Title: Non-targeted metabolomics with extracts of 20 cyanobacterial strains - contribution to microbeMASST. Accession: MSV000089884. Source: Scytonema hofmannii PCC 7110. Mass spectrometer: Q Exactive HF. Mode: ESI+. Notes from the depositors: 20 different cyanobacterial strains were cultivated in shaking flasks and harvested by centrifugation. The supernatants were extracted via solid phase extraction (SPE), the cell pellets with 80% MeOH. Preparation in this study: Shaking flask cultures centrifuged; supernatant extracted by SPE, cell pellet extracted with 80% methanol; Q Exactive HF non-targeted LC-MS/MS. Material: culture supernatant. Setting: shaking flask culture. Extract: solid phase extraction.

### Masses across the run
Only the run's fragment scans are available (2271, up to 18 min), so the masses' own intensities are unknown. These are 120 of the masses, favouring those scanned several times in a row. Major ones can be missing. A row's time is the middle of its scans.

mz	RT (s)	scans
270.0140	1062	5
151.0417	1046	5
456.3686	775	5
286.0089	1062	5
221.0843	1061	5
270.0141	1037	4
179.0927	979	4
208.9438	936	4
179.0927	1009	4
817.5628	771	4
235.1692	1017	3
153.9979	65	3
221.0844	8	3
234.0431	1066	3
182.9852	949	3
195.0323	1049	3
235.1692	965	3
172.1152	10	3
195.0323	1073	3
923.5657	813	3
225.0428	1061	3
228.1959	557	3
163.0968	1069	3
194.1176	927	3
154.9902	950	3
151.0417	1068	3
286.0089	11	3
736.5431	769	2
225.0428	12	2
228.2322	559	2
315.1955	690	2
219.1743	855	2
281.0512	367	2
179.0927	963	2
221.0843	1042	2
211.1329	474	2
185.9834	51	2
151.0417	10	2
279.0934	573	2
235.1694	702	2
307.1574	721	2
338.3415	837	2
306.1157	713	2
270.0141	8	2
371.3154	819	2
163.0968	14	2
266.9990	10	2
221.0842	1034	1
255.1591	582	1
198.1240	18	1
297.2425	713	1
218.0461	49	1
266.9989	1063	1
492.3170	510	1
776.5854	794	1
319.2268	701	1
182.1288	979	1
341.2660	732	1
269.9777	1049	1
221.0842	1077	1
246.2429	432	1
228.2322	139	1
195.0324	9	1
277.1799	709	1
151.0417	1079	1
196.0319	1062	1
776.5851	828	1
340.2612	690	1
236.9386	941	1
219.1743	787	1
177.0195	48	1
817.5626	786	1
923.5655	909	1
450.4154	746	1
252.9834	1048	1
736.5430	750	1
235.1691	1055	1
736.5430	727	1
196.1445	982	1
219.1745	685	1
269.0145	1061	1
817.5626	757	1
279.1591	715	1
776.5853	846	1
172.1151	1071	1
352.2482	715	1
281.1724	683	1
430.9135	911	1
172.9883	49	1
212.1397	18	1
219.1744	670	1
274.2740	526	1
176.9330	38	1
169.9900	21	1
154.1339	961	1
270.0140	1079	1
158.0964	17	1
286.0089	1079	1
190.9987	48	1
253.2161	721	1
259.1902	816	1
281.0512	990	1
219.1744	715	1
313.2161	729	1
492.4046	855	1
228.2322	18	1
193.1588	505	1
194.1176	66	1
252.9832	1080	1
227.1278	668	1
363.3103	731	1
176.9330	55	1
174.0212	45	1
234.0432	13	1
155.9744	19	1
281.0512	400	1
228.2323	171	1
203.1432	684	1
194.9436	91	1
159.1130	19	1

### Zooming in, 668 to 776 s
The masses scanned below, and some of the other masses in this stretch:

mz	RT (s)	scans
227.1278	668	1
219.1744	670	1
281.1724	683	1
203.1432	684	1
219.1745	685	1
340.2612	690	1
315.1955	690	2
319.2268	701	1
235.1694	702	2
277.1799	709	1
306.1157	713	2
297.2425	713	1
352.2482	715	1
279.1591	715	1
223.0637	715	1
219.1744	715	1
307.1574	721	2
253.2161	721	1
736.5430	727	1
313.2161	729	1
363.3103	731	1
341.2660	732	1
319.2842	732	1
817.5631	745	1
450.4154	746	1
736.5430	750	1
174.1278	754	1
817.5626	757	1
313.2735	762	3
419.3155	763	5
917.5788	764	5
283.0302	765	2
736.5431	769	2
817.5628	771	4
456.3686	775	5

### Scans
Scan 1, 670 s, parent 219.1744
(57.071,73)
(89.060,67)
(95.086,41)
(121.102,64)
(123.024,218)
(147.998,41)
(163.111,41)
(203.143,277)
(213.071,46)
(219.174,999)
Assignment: Composition C15H23O+; not identified further.
Assigned peaks: m/z 219.174 C15H23O+ (precursor); m/z 203.143 C14H19O+; m/z 163.111 C11H15O+; m/z 121.102 C9H13+; m/z 95.086 C7H11+; m/z 57.071 C4H9+

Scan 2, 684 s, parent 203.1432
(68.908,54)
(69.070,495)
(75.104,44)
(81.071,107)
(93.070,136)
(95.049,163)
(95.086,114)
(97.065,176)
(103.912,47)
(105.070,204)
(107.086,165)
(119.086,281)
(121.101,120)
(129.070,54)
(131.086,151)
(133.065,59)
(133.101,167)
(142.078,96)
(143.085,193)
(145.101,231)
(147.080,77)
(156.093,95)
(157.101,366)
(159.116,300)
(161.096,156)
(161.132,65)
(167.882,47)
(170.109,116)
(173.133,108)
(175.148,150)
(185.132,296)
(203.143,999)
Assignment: Composition C14H19O+; not identified further. May be an in-source fragment.
Assigned peaks: m/z 203.143 C14H19O+ (precursor); m/z 185.132 C14H17+; m/z 175.148 C13H19+; m/z 173.133 C13H17+; m/z 170.109 C13H14+•; m/z 161.096 C11H13O+; m/z 157.101 C12H13+; m/z 156.093 C12H12+•; m/z 147.080 C10H11O+; m/z 145.101 C11H13+; m/z 143.085 C11H11+; m/z 142.078 C11H10+•; m/z 133.101 C10H13+; m/z 133.065 C9H9O+; m/z 131.086 C10H11+; m/z 129.070 C10H9+; m/z 121.101 C9H13+; m/z 119.086 C9H11+; m/z 107.086 C8H11+; m/z 105.070 C8H9+; m/z 97.065 C6H9O+; m/z 95.086 C7H11+; m/z 95.049 C6H7O+; m/z 93.070 C7H9+; m/z 81.071 C6H9+; m/z 69.070 C5H9+

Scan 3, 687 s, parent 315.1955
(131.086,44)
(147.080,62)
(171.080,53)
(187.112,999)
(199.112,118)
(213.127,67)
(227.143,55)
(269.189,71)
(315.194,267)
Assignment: Putatively 1,4a-dimethyl-9-oxo-7-propan-2-yl-3,4,10,10a-tetrahydro-2H-phenanthrene-1-carboxylic acid (C20H26O3, [M+H]+): CC(C)c1ccc2c(c1)C(=O)CC1C(C)(C(=O)O)CCCC21C. Class: Lipids and lipid-like molecules > Prenol lipids.
Assigned peaks: m/z 315.194 C20H27O3+ (precursor); m/z 227.143 C16H19O+; m/z 213.127 C15H17O+; m/z 199.112 C14H15O+; m/z 187.112 C13H15O+; m/z 171.080 C12H11O+; m/z 147.080 C10H11O+; m/z 131.086 C10H11+

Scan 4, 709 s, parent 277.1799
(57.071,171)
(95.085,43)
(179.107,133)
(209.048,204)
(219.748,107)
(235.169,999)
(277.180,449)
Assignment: C17H25O3+; most likely C17H24O3 as [M+H]+. No structure assigned.
Ranked candidates for C17H24O3 [M+H]+: (2,6-ditert-butyl-4-formylphenyl) acetate, CC(=O)Oc1c(C(C)(C)C)cc(C=O)cc1C(C)(C)C 0.21; (2,4-ditert-butyl-6-formylphenyl) acetate, CC(=O)Oc1c(C=O)cc(C(C)(C)C)cc1C(C)(C)C 0.05; (3,6-ditert-butyl-2-formylphenyl) acetate, CC(=O)Oc1c(C(C)(C)C)ccc(C(C)(C)C)c1C=O 0.03; CC(=O)OC=C1C=C(C(C)(C)C)C(=O)C(C(C)(C)C)=C1 0.03; not listed 0.68
Assigned peaks: m/z 277.180 C17H25O3+ (precursor); m/z 235.169 C15H23O2+; m/z 179.107 C11H15O2+; m/z 95.085 C7H11+; m/z 57.071 C4H9+

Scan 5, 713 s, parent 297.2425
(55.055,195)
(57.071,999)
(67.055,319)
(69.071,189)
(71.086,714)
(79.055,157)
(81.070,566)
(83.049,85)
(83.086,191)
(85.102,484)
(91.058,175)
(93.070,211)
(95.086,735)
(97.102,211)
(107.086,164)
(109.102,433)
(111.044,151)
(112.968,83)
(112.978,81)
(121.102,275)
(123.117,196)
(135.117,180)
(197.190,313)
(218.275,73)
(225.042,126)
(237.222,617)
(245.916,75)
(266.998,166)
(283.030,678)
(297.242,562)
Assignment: Composition C18H33O3+; not identified further.
Assigned peaks: m/z 297.242 C18H33O3+ (precursor); m/z 237.222 C16H29O+; m/z 197.190 C13H25O+; m/z 135.117 C10H15+; m/z 123.117 C9H15+; m/z 121.102 C9H13+; m/z 111.044 C6H7O2+; m/z 109.102 C8H13+; m/z 107.086 C8H11+; m/z 97.102 C7H13+; m/z 95.086 C7H11+; m/z 93.070 C7H9+; m/z 85.102 C6H13+; m/z 83.086 C6H11+; m/z 83.049 C5H7O+; m/z 81.070 C6H9+; m/z 79.055 C6H7+; m/z 71.086 C5H11+; m/z 69.071 C5H9+; m/z 67.055 C5H7+; m/z 57.071 C4H9+; m/z 55.055 C4H7+

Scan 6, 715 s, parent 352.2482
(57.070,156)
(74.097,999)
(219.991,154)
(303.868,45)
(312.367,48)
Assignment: Composition C20H34NO4+; not identified further.
Assigned peaks: m/z 74.097 C4H12N+; m/z 57.070 C4H9+

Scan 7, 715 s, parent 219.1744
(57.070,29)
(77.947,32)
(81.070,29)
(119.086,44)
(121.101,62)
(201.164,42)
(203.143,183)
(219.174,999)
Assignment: Composition C15H23O+; not identified further.
Assigned peaks: m/z 219.174 C15H23O+ (precursor); m/z 203.143 C14H19O+; m/z 201.164 C15H21+; m/z 121.101 C9H13+; m/z 119.086 C9H11+; m/z 81.070 C6H9+; m/z 57.070 C4H9+

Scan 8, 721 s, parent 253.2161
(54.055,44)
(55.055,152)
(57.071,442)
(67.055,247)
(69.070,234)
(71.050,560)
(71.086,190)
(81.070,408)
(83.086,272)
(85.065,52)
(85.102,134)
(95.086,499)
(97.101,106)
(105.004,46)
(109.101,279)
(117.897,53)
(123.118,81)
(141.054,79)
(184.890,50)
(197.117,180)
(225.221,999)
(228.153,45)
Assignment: Composition C16H29O2+; not identified further. Likely class: Fatty Acyls.
Assigned peaks: m/z 225.221 C15H29O+; m/z 123.118 C9H15+; m/z 109.101 C8H13+; m/z 97.101 C7H13+; m/z 95.086 C7H11+; m/z 85.102 C6H13+; m/z 85.065 C5H9O+; m/z 83.086 C6H11+; m/z 81.070 C6H9+; m/z 71.086 C5H11+; m/z 71.050 C4H7O+; m/z 69.070 C5H9+; m/z 67.055 C5H7+; m/z 57.071 C4H9+; m/z 55.055 C4H7+

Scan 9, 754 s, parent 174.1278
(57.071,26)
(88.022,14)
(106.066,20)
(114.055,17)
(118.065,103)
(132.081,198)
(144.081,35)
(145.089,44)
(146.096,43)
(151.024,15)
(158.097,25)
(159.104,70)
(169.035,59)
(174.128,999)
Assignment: [M+H]+ of C12H15N, probably 2,2,4-Trimethyl-1,2-dihydroquinoline, CC1=CC(C)(C)Nc2ccccc21. Likely class: Quinolines and derivatives.
Ranked candidates for C12H15N [M+H]+: 2,2,4-Trimethyl-1,2-dihydroquinoline, CC1=CC(C)(C)Nc2ccccc21 0.85; not listed 0.15
Assigned peaks: m/z 174.128 C12H16N+ (precursor); m/z 159.104 C11H13N+•; m/z 158.097 C11H12N+; m/z 146.096 C10H12N+; m/z 145.089 C10H11N+•; m/z 144.081 C10H10N+; m/z 132.081 C9H10N+; m/z 118.065 C8H8N+; m/z 106.066 C7H8N+; m/z 57.071 C4H9+

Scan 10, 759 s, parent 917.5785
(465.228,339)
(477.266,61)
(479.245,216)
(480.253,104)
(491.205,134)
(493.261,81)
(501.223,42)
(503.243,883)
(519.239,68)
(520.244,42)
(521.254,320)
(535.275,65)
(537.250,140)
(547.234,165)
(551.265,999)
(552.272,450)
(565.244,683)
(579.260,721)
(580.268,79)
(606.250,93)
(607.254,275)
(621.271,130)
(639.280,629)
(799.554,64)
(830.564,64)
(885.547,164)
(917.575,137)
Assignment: Ion formula probably C56H77N4O7+.
Ranked candidates for C56H76N4O7 [M+H]+: C=Cc1c(C)c2cc3nc(c4c5nc(cc6[nH]c(cc1[nH]2)c(C)c6CC)C(C)=C5C(=O)OC4(OC)C(=O)OC)C(CCC(=O)OCC=C(C)CCCC(C)CCCC(C)CCCC(C)C)C3C 0.27; C=Cc1c2[nH]c(c1C)C=C1N=C(C(=C(O)C(=O)OC)C3=NC(=CC4=NC(=C2)C(C)=C4CC)C(C)=C3C(=O)OC)C(CCC(=O)OCC=C(C)CCCC(C)CCCC(C)CCCC(C)C)C1C 0.04; not listed 0.69
Assigned peaks: m/z 917.575 C56H77N4O7+ (precursor); m/z 621.271 C36H37N4O6+; m/z 606.250 C37H36NO7+; m/z 565.244 C33H33N4O5+; m/z 552.272 C30H38N3O7+; m/z 551.265 C33H35N4O4+; m/z 547.234 C33H31N4O4+; m/z 537.250 C32H33N4O4+; m/z 521.254 C31H37O7+; m/z 520.244 C29H34N3O6+; m/z 503.243 C31H35O6+; m/z 501.223 C38H29O+; m/z 491.205 C27H29N3O6+•; m/z 477.266 C31H33N4O+

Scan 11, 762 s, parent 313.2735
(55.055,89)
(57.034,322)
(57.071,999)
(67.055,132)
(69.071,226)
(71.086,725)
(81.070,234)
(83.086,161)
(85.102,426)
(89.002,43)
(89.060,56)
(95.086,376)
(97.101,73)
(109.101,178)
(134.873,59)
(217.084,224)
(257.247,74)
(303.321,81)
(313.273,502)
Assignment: Probably MG 16:0, C19H38O4, as [M+H-H2O]+.
Assigned peaks: m/z 313.273 C19H37O3+ (precursor); m/z 257.247 C16H33O2+; m/z 109.101 C8H13+; m/z 97.101 C7H13+; m/z 95.086 C7H11+; m/z 85.102 C6H13+; m/z 83.086 C6H11+; m/z 81.070 C6H9+; m/z 71.086 C5H11+; m/z 69.071 C5H9+; m/z 67.055 C5H7+; m/z 57.071 C4H9+; m/z 57.034 C3H5O+; m/z 55.055 C4H7+

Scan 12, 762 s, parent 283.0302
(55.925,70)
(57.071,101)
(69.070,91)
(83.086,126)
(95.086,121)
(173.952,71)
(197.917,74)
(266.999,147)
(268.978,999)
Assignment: Low-mass fragments fit 69.070 C5H9+.

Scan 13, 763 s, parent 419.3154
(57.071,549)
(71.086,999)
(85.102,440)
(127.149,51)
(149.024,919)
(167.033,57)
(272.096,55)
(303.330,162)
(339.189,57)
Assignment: Low-mass fragments fit 85.102 C6H13+, 71.086 C5H11+.

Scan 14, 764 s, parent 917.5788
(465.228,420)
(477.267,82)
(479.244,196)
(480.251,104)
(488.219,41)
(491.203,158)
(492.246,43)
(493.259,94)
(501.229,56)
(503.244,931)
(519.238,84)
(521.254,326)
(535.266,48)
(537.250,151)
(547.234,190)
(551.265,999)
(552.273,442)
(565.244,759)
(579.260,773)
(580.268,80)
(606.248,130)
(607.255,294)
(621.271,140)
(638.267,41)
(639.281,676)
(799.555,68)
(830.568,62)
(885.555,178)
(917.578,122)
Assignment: Ion formula probably C56H77N4O7+.
Ranked candidates for C56H76N4O7 [M+H]+: C=Cc1c(C)c2cc3nc(c4c5nc(cc6[nH]c(cc1[nH]2)c(C)c6CC)C(C)=C5C(=O)OC4(OC)C(=O)OC)C(CCC(=O)OCC=C(C)CCCC(C)CCCC(C)CCCC(C)C)C3C 0.27; C=Cc1c2[nH]c(c1C)C=C1N=C(C(=C(O)C(=O)OC)C3=NC(=CC4=NC(=C2)C(C)=C4CC)C(C)=C3C(=O)OC)C(CCC(=O)OCC=C(C)CCCC(C)CCCC(C)CCCC(C)C)C1C 0.04; not listed 0.69
Assigned peaks: m/z 917.578 C56H77N4O7+ (precursor); m/z 885.555 C55H73N4O6+; m/z 639.281 C36H39N4O7+; m/z 621.271 C36H37N4O6+; m/z 607.255 C35H35N4O6+; m/z 606.248 C35H34N4O6+•; m/z 579.260 C34H35N4O5+; m/z 565.244 C33H33N4O5+; m/z 552.273 C30H38N3O7+; m/z 551.265 C33H35N4O4+; m/z 547.234 C33H31N4O4+; m/z 537.250 C32H33N4O4+; m/z 521.254 C31H37O7+; m/z 519.238 C31H35O7+; m/z 493.259 C30H37O6+; m/z 488.219 C28H30N3O5+; m/z 480.251 C27H34N3O5+; m/z 477.267 C31H33N4O+; m/z 465.228 C28H33O6+

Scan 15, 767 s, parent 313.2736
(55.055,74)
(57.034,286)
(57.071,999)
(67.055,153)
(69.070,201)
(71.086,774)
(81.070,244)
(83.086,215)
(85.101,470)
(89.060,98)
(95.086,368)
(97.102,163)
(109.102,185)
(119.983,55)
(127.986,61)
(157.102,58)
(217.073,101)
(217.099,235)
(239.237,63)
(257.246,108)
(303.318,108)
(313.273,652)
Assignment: Probably MG 16:0, C19H38O4, as [M+H-H2O]+.
Assigned peaks: m/z 313.273 C19H37O3+ (precursor); m/z 239.237 C16H31O+; m/z 109.102 C8H13+; m/z 97.102 C7H13+; m/z 95.086 C7H11+; m/z 85.101 C6H13+; m/z 83.086 C6H11+; m/z 81.070 C6H9+; m/z 71.086 C5H11+; m/z 69.070 C5H9+; m/z 67.055 C5H7+; m/z 57.071 C4H9+; m/z 57.034 C3H5O+; m/z 55.055 C4H7+

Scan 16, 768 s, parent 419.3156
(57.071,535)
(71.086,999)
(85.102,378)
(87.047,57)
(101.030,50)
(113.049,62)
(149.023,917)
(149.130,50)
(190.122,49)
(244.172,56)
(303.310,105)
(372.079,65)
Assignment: Low-mass fragments fit 85.102 C6H13+, 71.086 C5H11+.

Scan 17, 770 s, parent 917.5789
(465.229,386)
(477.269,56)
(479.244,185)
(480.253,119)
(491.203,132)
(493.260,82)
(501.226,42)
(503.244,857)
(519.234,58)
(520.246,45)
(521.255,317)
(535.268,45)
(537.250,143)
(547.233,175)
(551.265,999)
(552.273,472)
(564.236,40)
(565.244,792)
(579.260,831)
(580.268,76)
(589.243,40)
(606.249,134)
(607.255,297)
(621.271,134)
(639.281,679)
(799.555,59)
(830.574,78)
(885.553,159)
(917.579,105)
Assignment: Ion formula probably C56H77N4O7+.
Ranked candidates for C56H76N4O7 [M+H]+: C=Cc1c(C)c2cc3nc(c4c5nc(cc6[nH]c(cc1[nH]2)c(C)c6CC)C(C)=C5C(=O)OC4(OC)C(=O)OC)C(CCC(=O)OCC=C(C)CCCC(C)CCCC(C)CCCC(C)C)C3C 0.27; C=Cc1c2[nH]c(c1C)C=C1N=C(C(=C(O)C(=O)OC)C3=NC(=CC4=NC(=C2)C(C)=C4CC)C(C)=C3C(=O)OC)C(CCC(=O)OCC=C(C)CCCC(C)CCCC(C)CCCC(C)C)C1C 0.04; not listed 0.69
Assigned peaks: m/z 917.579 C56H77N4O7+ (precursor); m/z 885.553 C55H73N4O6+; m/z 830.574 C55H76NO5+; m/z 799.555 C52H71N4O3+; m/z 639.281 C36H39N4O7+; m/z 621.271 C36H37N4O6+; m/z 607.255 C35H35N4O6+; m/z 579.260 C34H35N4O5+; m/z 565.244 C33H33N4O5+; m/z 552.273 C30H38N3O7+; m/z 551.265 C33H35N4O4+; m/z 547.233 C30H33N3O7+•; m/z 537.250 C32H33N4O4+; m/z 520.246 C29H34N3O6+; m/z 491.203 C36H27O2+

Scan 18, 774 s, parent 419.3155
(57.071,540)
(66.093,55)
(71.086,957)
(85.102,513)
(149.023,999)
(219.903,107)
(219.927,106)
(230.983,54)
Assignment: Low-mass fragments fit 149.023 C8H5O3+, 85.102 C6H13+, 71.086 C5H11+. Commonly read as 149.023 (phthalate), though other structures fit.

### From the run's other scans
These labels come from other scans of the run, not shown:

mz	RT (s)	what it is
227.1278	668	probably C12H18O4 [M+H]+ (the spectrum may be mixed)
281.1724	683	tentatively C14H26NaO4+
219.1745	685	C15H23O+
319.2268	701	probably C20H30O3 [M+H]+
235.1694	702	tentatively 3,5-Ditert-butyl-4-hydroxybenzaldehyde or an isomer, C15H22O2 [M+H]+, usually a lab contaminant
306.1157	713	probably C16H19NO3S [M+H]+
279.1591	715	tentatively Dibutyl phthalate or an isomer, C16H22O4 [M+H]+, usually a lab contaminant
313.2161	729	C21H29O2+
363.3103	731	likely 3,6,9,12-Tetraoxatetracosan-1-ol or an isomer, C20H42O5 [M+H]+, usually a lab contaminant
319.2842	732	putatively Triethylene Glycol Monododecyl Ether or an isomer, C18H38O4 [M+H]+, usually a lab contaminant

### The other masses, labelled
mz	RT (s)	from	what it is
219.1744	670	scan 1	C15H23O+
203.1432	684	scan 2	C14H19O+
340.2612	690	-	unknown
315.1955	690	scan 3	putatively 1,4a-dimethyl-9-oxo-7-propan-2-yl-3,4,10,10a-tetrahydro-2H-phenanthrene-1-carboxylic acid, C20H26O3 [M+H]+
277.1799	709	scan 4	probably C17H24O3 [M+H]+
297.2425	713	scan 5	C18H33O3+
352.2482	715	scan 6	C20H34NO4+
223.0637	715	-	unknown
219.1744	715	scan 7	C15H23O+
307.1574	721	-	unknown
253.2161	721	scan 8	C16H29O2+
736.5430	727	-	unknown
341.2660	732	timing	probably [M+Na]+ of the molecule that gives 319.2842 (putatively Triethylene Glycol Monododecyl Ether or an isomer), usually a lab contaminant
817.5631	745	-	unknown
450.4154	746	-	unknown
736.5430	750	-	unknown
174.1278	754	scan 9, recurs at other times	likely 2,2,4-Trimethyl-1,2-dihydroquinoline, C12H15N [M+H]+, usually a lab contaminant (perhaps background, or a peak's tail)
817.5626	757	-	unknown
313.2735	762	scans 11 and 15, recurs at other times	likely MG 16:0, C19H38O4 [M+H-H2O]+ (perhaps background, or a peak's tail)
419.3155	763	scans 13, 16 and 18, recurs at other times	unknown (perhaps background, or a peak's tail)
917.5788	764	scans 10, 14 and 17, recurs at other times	tentatively C56H77N4O7+ (perhaps background, or a peak's tail)
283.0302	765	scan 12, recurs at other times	unknown (perhaps background, or a peak's tail)
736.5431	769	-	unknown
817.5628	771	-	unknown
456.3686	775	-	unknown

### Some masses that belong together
- At 732 s, 2 masses probably come from one molecule, putatively Triethylene Glycol Monododecyl Ether or an isomer (C18H38O4), usually a lab contaminant: 319.2842 [M+H]+ and 341.2660 [M+Na]+.